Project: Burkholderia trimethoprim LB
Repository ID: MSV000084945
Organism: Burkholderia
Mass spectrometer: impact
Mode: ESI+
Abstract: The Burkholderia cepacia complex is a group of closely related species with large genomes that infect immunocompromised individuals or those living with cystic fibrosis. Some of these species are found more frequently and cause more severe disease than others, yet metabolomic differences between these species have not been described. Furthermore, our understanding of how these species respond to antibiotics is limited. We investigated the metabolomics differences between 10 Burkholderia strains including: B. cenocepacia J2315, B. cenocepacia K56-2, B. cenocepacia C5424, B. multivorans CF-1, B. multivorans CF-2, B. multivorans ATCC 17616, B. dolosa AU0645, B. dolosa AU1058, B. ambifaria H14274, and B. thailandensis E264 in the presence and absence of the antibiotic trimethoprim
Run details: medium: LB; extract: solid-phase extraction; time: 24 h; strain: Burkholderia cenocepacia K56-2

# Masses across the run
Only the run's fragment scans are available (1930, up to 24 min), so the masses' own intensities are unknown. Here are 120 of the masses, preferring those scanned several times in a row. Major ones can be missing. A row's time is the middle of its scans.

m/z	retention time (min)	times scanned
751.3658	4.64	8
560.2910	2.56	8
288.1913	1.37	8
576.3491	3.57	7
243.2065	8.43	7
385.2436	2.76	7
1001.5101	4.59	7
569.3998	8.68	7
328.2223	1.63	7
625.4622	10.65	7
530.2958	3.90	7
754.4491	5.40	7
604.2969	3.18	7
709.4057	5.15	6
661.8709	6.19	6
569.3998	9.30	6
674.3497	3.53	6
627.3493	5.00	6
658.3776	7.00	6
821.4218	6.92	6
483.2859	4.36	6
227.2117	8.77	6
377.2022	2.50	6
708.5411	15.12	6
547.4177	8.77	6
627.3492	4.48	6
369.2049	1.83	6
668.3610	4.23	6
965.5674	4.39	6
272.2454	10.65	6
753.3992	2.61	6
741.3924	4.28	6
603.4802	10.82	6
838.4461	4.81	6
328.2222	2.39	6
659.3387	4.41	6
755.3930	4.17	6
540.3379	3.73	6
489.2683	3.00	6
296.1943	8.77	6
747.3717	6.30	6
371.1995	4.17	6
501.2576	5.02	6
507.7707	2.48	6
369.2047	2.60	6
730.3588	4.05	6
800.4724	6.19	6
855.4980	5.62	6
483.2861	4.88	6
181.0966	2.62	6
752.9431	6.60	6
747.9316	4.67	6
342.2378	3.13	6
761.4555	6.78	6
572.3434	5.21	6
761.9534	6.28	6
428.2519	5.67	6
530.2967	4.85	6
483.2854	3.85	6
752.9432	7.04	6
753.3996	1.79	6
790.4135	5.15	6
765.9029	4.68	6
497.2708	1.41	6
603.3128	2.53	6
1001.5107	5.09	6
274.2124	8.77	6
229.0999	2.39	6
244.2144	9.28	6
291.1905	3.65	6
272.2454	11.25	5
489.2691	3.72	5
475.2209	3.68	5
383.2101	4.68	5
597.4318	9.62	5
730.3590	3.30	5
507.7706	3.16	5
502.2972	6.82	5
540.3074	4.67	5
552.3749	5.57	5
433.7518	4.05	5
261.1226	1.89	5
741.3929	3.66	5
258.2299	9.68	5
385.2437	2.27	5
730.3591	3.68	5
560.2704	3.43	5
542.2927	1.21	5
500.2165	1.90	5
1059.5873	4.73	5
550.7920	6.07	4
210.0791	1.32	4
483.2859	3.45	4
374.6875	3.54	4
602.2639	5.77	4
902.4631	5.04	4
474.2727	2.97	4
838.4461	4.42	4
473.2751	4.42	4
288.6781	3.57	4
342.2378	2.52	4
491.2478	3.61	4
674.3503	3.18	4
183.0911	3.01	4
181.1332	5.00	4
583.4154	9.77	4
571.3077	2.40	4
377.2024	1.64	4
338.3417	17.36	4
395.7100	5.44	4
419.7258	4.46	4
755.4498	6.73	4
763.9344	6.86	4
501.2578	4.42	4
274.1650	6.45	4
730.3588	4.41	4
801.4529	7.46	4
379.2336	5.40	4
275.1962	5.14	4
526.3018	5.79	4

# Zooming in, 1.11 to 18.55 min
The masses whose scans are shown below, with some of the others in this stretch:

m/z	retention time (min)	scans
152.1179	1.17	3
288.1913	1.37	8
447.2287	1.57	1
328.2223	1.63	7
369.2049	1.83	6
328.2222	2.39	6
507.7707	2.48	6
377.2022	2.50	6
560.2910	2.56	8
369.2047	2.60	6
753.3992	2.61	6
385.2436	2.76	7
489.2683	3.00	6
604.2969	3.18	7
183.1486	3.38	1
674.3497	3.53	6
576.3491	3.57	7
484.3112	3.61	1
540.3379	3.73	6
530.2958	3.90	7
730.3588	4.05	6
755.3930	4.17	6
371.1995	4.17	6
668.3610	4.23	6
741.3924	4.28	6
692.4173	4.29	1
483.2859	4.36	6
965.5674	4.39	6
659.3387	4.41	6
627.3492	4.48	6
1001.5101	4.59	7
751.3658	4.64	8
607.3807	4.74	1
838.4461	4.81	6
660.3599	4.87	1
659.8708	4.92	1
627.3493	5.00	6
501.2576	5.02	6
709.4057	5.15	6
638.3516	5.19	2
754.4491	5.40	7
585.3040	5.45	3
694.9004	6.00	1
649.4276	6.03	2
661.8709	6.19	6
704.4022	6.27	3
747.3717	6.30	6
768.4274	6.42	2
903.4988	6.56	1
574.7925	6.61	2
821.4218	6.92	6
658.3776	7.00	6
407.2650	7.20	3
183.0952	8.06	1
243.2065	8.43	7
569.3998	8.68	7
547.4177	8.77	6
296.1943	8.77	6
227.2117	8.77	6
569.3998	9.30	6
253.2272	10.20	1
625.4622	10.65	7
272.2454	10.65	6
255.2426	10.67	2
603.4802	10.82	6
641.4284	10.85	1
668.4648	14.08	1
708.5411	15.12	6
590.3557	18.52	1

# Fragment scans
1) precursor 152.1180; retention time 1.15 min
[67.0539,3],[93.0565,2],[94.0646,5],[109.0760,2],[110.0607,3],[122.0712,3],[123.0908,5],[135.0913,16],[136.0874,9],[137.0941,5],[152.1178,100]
Ion C8H14N3+, likely [M+H]+ of C8H13N3; structure open. (p = 0.99).
Annotated peaks: 152.1178 = C8H14N3+ (precursor) | 136.0874 = C7H10N3+ (loss of CH4) | 135.0913 = C8H11N2+ (loss of NH3) | 123.0908 = C7H11N2+ (loss of CH3N) | 122.0712 = C6H8N3+ (loss of C2H6) | 109.0760 = C6H9N2+ (loss of C2H5N) | 94.0646 = C6H8N+ (loss of C2H6N2) | 93.0565 = C6H7N+• | 67.0539 = C5H7+ (loss of C3H7N3)

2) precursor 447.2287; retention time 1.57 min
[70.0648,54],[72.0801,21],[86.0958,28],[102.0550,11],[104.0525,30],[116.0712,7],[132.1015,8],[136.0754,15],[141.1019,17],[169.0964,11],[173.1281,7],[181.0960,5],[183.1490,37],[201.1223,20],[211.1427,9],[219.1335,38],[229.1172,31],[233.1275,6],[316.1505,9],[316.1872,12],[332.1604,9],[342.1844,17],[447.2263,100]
Tentative composition C19H35N4O6S+. This scan alone may not settle the call. (p = 0.72).
Annotated peaks: 447.2263 = C19H35N4O6S+ (precursor) | 342.1844 = C16H28N3O3S+ | 332.1604 = C17H22N3O4+ | 316.1872 = C14H26N3O5+ | 316.1505 = C13H22N3O6+ | 233.1275 = C13H17N2O2+ | 229.1172 = C10H17N2O4+ | 219.1335 = C9H19N2O4+ | 211.1427 = C11H19N2O2+ | 201.1223 = C9H17N2O3+ | 183.1490 = C10H19N2O+ | 181.0960 = C9H13N2O2+ | 173.1281 = C8H17N2O2+ | 169.0964 = C8H13N2O2+ | 141.1019 = C7H13N2O+ | 136.0754 = C8H10NO+ | 132.1015 = C6H14NO2+ | 116.0712 = C5H10NO2+ | 104.0525 = C4H10NS+ | 102.0550 = C4H8NO2+ | 86.0958 = C5H12N+ | 72.0801 = C4H10N+ | 70.0648 = C4H8N+

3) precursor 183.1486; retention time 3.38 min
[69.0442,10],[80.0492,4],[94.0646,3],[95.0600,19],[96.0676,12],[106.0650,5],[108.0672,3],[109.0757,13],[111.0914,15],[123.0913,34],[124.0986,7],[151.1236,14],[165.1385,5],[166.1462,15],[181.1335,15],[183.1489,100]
The ion is C10H19N2O+. May be an in-source fragment. (p = 0.99).
Annotated peaks: 183.1489 = C10H19N2O+ (precursor) | 165.1385 = C10H17N2+ (loss of H2O) | 151.1236 = C9H15N2+ (loss of CH4O) | 123.0913 = C7H11N2+ (loss of C3H8O) | 111.0914 = C6H11N2+ (loss of C4H8O) | 109.0757 = C6H9N2+ (loss of C4H10O) | 108.0672 = C6H8N2+• | 106.0650 = C7H8N+ | 95.0600 = C5H7N2+ (loss of C5H12O) | 94.0646 = C6H8N+ (loss of C4H11NO) | 80.0492 = C5H6N+ | 69.0442 = C3H5N2+

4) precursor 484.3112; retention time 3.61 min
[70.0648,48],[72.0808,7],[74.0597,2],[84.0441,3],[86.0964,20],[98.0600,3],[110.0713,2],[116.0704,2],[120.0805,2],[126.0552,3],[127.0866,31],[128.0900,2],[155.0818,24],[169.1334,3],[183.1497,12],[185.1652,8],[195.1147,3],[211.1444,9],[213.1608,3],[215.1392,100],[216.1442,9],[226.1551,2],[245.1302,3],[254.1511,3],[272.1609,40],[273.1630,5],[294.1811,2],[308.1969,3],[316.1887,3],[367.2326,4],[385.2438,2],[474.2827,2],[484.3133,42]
Ion C23H42N5O6+, likely [M+H]+ of C23H41N5O6; structure open. (p = 0.98). Class: Polypeptides.
Annotated peaks: 484.3133 = C23H42N5O6+ (precursor) | 272.1609 = C12H22N3O4+ | 215.1392 = C10H19N2O3+ | 211.1444 = C11H19N2O2+ | 185.1652 = C10H21N2O+ | 183.1497 = C10H19N2O+ | 155.0818 = C7H11N2O2+ | 127.0866 = C6H11N2O+ | 86.0964 = C5H12N+ | 72.0808 = C4H10N+ | 70.0648 = C4H8N+
Ranked candidates for C23H41N5O6 [M+H]+: 47% CC(C)CC(NC(=O)C(N)C(C)C)C(=O)NCC(=O)N1CCCC1C(=O)NC(C(=O)O)C(C)C | 4% CCC(C)C(NC(=O)C(N)C(C)C)C(=O)NCC(=O)N1CCCC1C(=O)NC(C(=O)O)C(C)C (in silico) | 4% CCC(C)C(N)C(=O)NC(C(=O)NCC(=O)N1CCCC1C(=O)NC(C(=O)O)C(C)C)C(C)C (in silico) | 45% none of these

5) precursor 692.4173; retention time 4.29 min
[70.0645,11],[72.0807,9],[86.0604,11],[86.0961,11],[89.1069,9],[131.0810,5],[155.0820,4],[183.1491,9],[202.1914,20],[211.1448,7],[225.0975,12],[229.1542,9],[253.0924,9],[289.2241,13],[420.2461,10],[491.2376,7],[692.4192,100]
Low-mass fragments fit 131.0810 C5H11N2O2+, 89.1069 C4H13N2+, 86.0961 C5H12N+, 86.0604 C4H8NO+, 72.0807 C4H10N+, 70.0645 C4H8N+. Possible markers: 86.0961 (leucine or isoleucine immonium), 70.0645 (proline immonium). No formula scored well. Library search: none.

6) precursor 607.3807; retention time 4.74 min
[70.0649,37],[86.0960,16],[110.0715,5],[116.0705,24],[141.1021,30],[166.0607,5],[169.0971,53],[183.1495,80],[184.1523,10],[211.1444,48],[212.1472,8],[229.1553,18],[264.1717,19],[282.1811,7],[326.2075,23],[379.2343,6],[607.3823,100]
Ion C30H51N6O7+, likely [M+H]+ of C30H50N6O7; structure open. (p = 0.98). Class: Polypeptides.
Annotated peaks: 607.3823 = C30H51N6O7+ (precursor) | 379.2343 = C19H31N4O4+ | 326.2075 = C16H28N3O4+ | 282.1811 = C14H24N3O3+ | 229.1553 = C11H21N2O3+ | 211.1444 = C11H19N2O2+ | 183.1495 = C10H19N2O+ | 169.0971 = C8H13N2O2+ | 166.0607 = C7H8N3O2+ | 141.1021 = C7H13N2O+ | 116.0705 = C5H10NO2+ | 110.0715 = C5H8N3+ | 86.0960 = C5H12N+ | 70.0649 = C4H8N+

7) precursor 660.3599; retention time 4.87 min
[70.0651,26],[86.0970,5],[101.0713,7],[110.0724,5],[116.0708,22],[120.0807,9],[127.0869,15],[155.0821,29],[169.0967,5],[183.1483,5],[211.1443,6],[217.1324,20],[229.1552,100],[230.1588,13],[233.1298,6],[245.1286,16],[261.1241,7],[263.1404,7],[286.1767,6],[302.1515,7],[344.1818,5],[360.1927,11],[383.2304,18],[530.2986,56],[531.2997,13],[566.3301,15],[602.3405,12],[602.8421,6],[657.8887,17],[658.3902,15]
Low-mass fragments fit 127.0869 C6H11N2O+, 120.0807 C8H10N+, 116.0708 C5H10NO2+, 101.0713 C4H9N2O+, 70.0651 C4H8N+. Possible markers: 70.0651 (proline immonium). No formula scored well. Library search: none.

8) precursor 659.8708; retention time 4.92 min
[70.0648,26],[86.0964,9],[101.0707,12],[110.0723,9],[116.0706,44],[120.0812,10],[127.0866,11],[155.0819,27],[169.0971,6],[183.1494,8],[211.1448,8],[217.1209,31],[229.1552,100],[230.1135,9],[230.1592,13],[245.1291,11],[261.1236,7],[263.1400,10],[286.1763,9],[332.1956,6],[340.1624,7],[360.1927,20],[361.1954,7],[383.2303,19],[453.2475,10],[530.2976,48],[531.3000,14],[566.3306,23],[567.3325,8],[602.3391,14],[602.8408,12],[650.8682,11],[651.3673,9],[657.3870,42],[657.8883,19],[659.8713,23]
Low-mass fragments fit 120.0812 C8H10N+, 116.0706 C5H10NO2+, 101.0707 C4H9N2O+, 86.0964 C5H12N+, 70.0648 C4H8N+. Possible markers: 70.0648 (proline immonium). No formula scored well. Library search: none.

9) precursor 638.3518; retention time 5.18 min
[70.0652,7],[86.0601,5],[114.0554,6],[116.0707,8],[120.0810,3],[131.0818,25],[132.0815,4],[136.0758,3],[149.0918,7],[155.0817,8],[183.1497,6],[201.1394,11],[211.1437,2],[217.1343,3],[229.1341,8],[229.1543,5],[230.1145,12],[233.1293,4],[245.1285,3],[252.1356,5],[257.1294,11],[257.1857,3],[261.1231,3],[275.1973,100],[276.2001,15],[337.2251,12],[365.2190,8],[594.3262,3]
Low-mass fragments fit 149.0918 C5H13N2O3+, 116.0707 C5H10NO2+, 114.0554 C5H8NO2+, 86.0601 C4H8NO+, 70.0652 C4H8N+. No formula scored well. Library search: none.

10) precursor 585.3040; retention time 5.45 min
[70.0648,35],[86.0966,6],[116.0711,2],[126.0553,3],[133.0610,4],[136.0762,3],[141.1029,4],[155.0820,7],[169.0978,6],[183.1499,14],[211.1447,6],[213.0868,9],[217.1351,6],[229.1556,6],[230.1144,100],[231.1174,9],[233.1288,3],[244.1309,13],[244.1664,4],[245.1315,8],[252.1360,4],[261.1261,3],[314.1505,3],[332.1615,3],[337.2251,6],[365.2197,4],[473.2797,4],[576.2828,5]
Low-mass fragments fit 86.0966 C5H12N+, 70.0648 C4H8N+. Possible markers: 70.0648 (proline immonium). No formula scored well. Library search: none.

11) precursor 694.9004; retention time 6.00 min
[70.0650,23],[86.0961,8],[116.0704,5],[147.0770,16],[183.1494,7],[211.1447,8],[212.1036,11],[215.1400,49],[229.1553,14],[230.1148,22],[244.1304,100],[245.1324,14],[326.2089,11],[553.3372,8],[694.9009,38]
Low-mass fragments fit 116.0704 C5H10NO2+, 86.0961 C5H12N+, 70.0650 C4H8N+. Possible markers: 70.0650 (proline immonium). No formula scored well. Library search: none.

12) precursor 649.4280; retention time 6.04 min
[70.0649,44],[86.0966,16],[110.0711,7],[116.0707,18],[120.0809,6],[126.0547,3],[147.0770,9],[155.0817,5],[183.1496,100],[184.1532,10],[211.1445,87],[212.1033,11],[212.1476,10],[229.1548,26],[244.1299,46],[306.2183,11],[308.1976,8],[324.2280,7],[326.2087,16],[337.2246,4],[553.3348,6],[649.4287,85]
Ion C33H57N6O7+, likely [M+H]+ of C33H56N6O7; structure open. (p = 0.97). Class: Polypeptides.
Annotated peaks: 649.4287 = C33H57N6O7+ (precursor) | 324.2280 = C17H30N3O3+ | 308.1976 = C16H26N3O3+ | 306.2183 = C17H28N3O2+ | 244.1299 = C10H18N3O4+ | 229.1548 = C11H21N2O3+ | 212.1033 = C9H14N3O3+ | 211.1445 = C11H19N2O2+ | 183.1496 = C10H19N2O+ | 155.0817 = C7H11N2O2+ | 147.0770 = C5H11N2O3+ | 120.0809 = C8H10N+ | 116.0707 = C5H10NO2+ | 110.0711 = C5H8N3+ | 86.0966 = C5H12N+ | 70.0649 = C4H8N+

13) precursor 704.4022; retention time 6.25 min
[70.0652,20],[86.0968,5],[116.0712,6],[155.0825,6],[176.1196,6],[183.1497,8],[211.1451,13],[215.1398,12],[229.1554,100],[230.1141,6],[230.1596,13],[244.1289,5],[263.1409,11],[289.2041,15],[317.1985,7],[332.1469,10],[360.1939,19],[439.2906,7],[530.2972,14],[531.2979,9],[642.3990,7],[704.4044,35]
Low-mass fragments fit 116.0712 C5H10NO2+, 86.0968 C5H12N+, 70.0652 C4H8N+. Possible markers: 70.0652 (proline immonium). No formula scored well. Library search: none.

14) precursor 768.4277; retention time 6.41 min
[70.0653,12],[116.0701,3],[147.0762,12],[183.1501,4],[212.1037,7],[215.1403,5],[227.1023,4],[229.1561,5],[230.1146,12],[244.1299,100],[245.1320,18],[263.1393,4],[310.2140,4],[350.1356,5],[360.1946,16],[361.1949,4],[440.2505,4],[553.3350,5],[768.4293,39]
Low-mass fragments fit 147.0762 C5H11N2O3+, 70.0653 C4H8N+. No formula scored well. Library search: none.

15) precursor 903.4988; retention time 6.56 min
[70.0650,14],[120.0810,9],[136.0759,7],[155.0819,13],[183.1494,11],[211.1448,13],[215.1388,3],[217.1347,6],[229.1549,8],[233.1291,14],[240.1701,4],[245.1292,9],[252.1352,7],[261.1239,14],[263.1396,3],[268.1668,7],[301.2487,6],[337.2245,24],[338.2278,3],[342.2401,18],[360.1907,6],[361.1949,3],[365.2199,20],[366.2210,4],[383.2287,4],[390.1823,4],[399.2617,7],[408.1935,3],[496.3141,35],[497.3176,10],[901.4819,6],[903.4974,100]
Ion C47H67N8O10+, likely [M+H]+ of C47H66N8O10; structure open. (p = 0.94). Class: Carboxylic acids and derivatives.
Annotated peaks: 903.4974 = C47H67N8O10+ (precursor) | 301.2487 = C16H33N2O3+ | 263.1396 = C14H19N2O3+ | 261.1239 = C14H17N2O3+ | 245.1292 = C14H17N2O2+ | 240.1701 = C12H22N3O2+ | 233.1291 = C13H17N2O2+ | 229.1549 = C11H21N2O3+ | 217.1347 = C13H17N2O+ | 215.1388 = C10H19N2O3+ | 211.1448 = C11H19N2O2+ | 183.1494 = C10H19N2O+ | 155.0819 = C7H11N2O2+ | 136.0759 = C8H10NO+ | 120.0810 = C8H10N+ | 70.0650 = C4H8N+
Ranked candidates for C47H66N8O10 [M+H]+: 9% CCC(C)C(NC(=O)C1CCCN1C(=O)CNC(=O)C1CCCN1C(=O)C(Cc1ccccc1)NC(=O)C1CCCN1C(=O)C(N)Cc1ccc(O)cc1)C(=O)NC(CC(C)C)C(=O)O (in silico) | 4% CC(C)CC(NC(=O)C(CC(C)C)NC(=O)C1CCCN1C(=O)CNC(=O)C1CCCN1C(=O)C(Cc1ccccc1)NC(=O)C1CCCN1C(=O)C(N)Cc1ccc(O)cc1)C(=O)O (in silico) | 87% none of these

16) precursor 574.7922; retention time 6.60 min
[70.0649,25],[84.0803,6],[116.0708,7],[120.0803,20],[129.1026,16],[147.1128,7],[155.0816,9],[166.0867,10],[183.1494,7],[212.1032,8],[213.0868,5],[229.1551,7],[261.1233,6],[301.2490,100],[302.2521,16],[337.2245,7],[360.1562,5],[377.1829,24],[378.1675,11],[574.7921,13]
Low-mass fragments fit 129.1026 C6H13N2O+, 120.0803 C8H10N+, 116.0708 C5H10NO2+, 84.0803 C5H10N+, 70.0649 C4H8N+. Possible markers: 120.0803 (phenylalanine immonium), 70.0649 (proline immonium). No formula scored well. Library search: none.

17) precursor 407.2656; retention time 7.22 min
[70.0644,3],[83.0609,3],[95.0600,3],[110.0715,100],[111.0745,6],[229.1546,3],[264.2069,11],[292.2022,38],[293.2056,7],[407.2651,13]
Ion C21H35N4O4+, likely [M+H]+ of C21H34N4O4; structure open. (p = 1.00). Class: Carboxylic acids and derivatives.
Annotated peaks: 407.2651 = C21H35N4O4+ (precursor) | 292.2022 = C16H26N3O2+ | 264.2069 = C15H26N3O+ | 110.0715 = C5H8N3+
Ranked candidates for C21H34N4O4 [M+H]+: 22% CCCCCCCCCC(=O)NC(Cc1cnc[nH]1)C(=O)N1CCCC1C(=O)O (in silico) | 78% none of these

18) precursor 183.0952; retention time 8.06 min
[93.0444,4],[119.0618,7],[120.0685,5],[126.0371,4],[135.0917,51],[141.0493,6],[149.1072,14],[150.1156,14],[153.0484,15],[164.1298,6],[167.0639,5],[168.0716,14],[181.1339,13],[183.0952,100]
The ion is C9H15N2S+. (p = 0.98).
Annotated peaks: 183.0952 = C9H15N2S+ (precursor) | 168.0716 = C8H12N2S+• | 167.0639 = C8H11N2S+ (loss of CH4) | 153.0484 = C7H9N2S+ (loss of C2H6) | 150.1156 = C9H14N2+• | 149.1072 = C9H13N2+ (loss of H2S) | 135.0917 = C8H11N2+ (loss of CH4S) | 126.0371 = C6H8NS+ (loss of C3H7N) | 93.0444 = C5H5N2+ (loss of C4H10S)
Ranked candidates for C9H14N2S [M+H]+: 11% CSc1nc(C)cc(C(C)C)n1 (in silico) | 5% 4-methyl-6-methylsulfanyl-2-propan-2-ylpyrimidine, CSc1cc(C)nc(C(C)C)n1 | 4% 4-methyl-2-methylsulfanyl-5-propan-2-ylpyrimidine, CSc1ncc(C(C)C)c(C)n1 | 80% none of these

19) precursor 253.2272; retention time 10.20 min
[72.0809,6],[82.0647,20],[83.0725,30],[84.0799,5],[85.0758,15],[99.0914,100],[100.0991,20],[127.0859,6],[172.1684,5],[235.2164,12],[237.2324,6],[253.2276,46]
Tentative composition C15H29N2O+. (p = 0.88).
Annotated peaks: 253.2276 = C15H29N2O+ (precursor) | 235.2164 = C15H27N2+ (loss of H2O) | 172.1684 = C10H22NO+ (loss of C5H7N) | 127.0859 = C6H11N2O+ | 99.0914 = C5H11N2+ | 85.0758 = C4H9N2+ | 84.0799 = C5H10N+ | 82.0647 = C5H8N+ | 72.0809 = C4H10N+

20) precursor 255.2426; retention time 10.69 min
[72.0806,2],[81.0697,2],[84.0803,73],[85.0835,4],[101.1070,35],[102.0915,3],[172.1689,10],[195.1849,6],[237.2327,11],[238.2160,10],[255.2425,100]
The ion is C15H31N2O+. (p = 1.00).
Annotated peaks: 255.2425 = C15H31N2O+ (precursor) | 238.2160 = C15H28NO+ (loss of NH3) | 237.2327 = C15H29N2+ (loss of H2O) | 195.1849 = C12H23N2+ (loss of C3H8O) | 172.1689 = C10H22NO+ (loss of C5H9N) | 102.0915 = C5H12NO+ | 101.1070 = C5H13N2+ | 84.0803 = C5H10N+

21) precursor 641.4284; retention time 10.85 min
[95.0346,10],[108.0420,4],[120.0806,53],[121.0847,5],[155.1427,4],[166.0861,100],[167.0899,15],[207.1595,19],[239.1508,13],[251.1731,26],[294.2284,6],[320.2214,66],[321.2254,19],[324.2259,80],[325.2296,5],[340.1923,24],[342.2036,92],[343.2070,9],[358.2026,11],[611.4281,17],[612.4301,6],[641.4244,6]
Low-mass fragments fit 120.0806 C8H10N+, 95.0346 C3H3N4+. Possible markers: 120.0806 (phenylalanine immonium). No formula scored well. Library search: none.

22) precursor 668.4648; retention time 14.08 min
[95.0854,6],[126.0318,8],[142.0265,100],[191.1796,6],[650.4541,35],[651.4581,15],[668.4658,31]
Neutral losses: H2O to 650.4541. Ranked ion formulas (unconfirmed): C37H67NO7P+ 0.65; C39H67KNO5+ 0.28. Top candidate: [M+H]+ of C37H66NO7P. Under C37H67NO7P+: assigned product ions: 650.4541 C37H65NO6P+, 191.1796 C14H23+, 142.0265 C2H9NO4P+, 126.0318 C2H9NO3P+, 95.0854 C7H11+. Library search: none.

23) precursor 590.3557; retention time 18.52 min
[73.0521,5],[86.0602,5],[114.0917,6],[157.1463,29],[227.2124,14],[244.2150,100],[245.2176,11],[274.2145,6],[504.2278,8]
Low-mass fragments fit 114.0917 C6H12NO+, 86.0602 C4H8NO+. No formula scored well. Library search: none.

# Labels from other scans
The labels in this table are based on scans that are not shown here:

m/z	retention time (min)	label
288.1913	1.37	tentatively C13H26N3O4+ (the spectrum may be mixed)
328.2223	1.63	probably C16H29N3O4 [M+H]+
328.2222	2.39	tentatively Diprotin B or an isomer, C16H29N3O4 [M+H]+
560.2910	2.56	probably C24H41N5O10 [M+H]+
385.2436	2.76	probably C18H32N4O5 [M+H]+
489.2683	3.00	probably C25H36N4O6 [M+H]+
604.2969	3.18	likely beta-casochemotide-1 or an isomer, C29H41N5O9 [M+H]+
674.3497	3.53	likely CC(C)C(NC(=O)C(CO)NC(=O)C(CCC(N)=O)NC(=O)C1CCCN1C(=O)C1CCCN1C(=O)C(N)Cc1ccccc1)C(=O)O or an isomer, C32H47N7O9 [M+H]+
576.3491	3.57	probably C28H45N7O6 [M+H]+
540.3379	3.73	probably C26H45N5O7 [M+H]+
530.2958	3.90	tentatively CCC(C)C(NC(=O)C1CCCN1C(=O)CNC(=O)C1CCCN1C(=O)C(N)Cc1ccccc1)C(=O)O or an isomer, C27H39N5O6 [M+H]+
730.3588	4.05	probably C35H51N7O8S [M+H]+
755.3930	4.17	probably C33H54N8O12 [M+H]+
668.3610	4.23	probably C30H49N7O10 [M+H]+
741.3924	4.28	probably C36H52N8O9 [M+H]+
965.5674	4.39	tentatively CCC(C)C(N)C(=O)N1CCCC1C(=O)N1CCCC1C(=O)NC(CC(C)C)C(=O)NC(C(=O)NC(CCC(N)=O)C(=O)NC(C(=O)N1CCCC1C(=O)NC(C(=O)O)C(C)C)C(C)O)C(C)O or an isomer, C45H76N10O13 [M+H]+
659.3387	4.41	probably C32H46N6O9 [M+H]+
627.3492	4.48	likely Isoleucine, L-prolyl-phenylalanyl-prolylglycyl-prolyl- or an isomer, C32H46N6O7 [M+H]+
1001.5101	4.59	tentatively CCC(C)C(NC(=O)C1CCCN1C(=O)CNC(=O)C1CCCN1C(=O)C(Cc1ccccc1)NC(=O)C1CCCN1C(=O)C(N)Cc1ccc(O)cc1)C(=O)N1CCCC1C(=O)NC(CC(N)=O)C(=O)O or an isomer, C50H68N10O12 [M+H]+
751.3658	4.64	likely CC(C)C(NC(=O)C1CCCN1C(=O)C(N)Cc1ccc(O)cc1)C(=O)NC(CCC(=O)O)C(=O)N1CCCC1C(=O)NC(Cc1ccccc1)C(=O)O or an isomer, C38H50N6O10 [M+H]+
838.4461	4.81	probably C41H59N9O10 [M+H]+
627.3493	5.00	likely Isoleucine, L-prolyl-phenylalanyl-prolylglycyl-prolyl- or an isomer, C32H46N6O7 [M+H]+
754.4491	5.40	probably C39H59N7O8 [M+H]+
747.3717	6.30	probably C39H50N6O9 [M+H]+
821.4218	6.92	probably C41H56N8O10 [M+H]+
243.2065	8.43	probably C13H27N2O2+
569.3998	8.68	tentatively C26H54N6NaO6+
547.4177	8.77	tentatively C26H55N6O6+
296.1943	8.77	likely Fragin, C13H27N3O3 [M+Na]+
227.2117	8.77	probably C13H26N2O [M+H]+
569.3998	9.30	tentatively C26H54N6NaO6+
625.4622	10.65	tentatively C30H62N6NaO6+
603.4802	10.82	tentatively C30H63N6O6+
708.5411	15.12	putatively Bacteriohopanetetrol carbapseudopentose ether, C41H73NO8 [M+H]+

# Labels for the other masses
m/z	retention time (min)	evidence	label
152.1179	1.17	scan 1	probably C8H13N3 [M+H]+
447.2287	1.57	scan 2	tentatively C19H35N4O6S+
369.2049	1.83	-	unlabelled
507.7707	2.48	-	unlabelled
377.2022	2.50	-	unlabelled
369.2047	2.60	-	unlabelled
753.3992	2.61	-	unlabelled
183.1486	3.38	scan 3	C10H19N2O+
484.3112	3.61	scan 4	probably C23H41N5O6 [M+H]+
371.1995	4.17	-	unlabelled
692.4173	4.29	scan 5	unlabelled
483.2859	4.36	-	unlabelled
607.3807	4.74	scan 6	probably C30H50N6O7 [M+H]+
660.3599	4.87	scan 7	unlabelled
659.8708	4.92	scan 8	unlabelled
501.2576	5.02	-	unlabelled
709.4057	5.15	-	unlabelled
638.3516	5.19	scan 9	unlabelled
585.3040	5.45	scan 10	unlabelled
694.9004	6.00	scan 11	unlabelled
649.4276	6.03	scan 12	probably C33H56N6O7 [M+H]+
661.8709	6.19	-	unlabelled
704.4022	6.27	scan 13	unlabelled
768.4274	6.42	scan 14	unlabelled
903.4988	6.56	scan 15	probably C47H66N8O10 [M+H]+
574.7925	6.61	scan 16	unlabelled
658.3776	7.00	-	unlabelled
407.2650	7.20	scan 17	probably C21H34N4O4 [M+H]+
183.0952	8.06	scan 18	C9H15N2S+
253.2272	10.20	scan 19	tentatively C15H29N2O+
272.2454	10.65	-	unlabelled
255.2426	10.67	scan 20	C15H31N2O+
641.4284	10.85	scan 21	unlabelled
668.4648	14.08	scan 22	unlabelled
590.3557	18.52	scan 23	unlabelled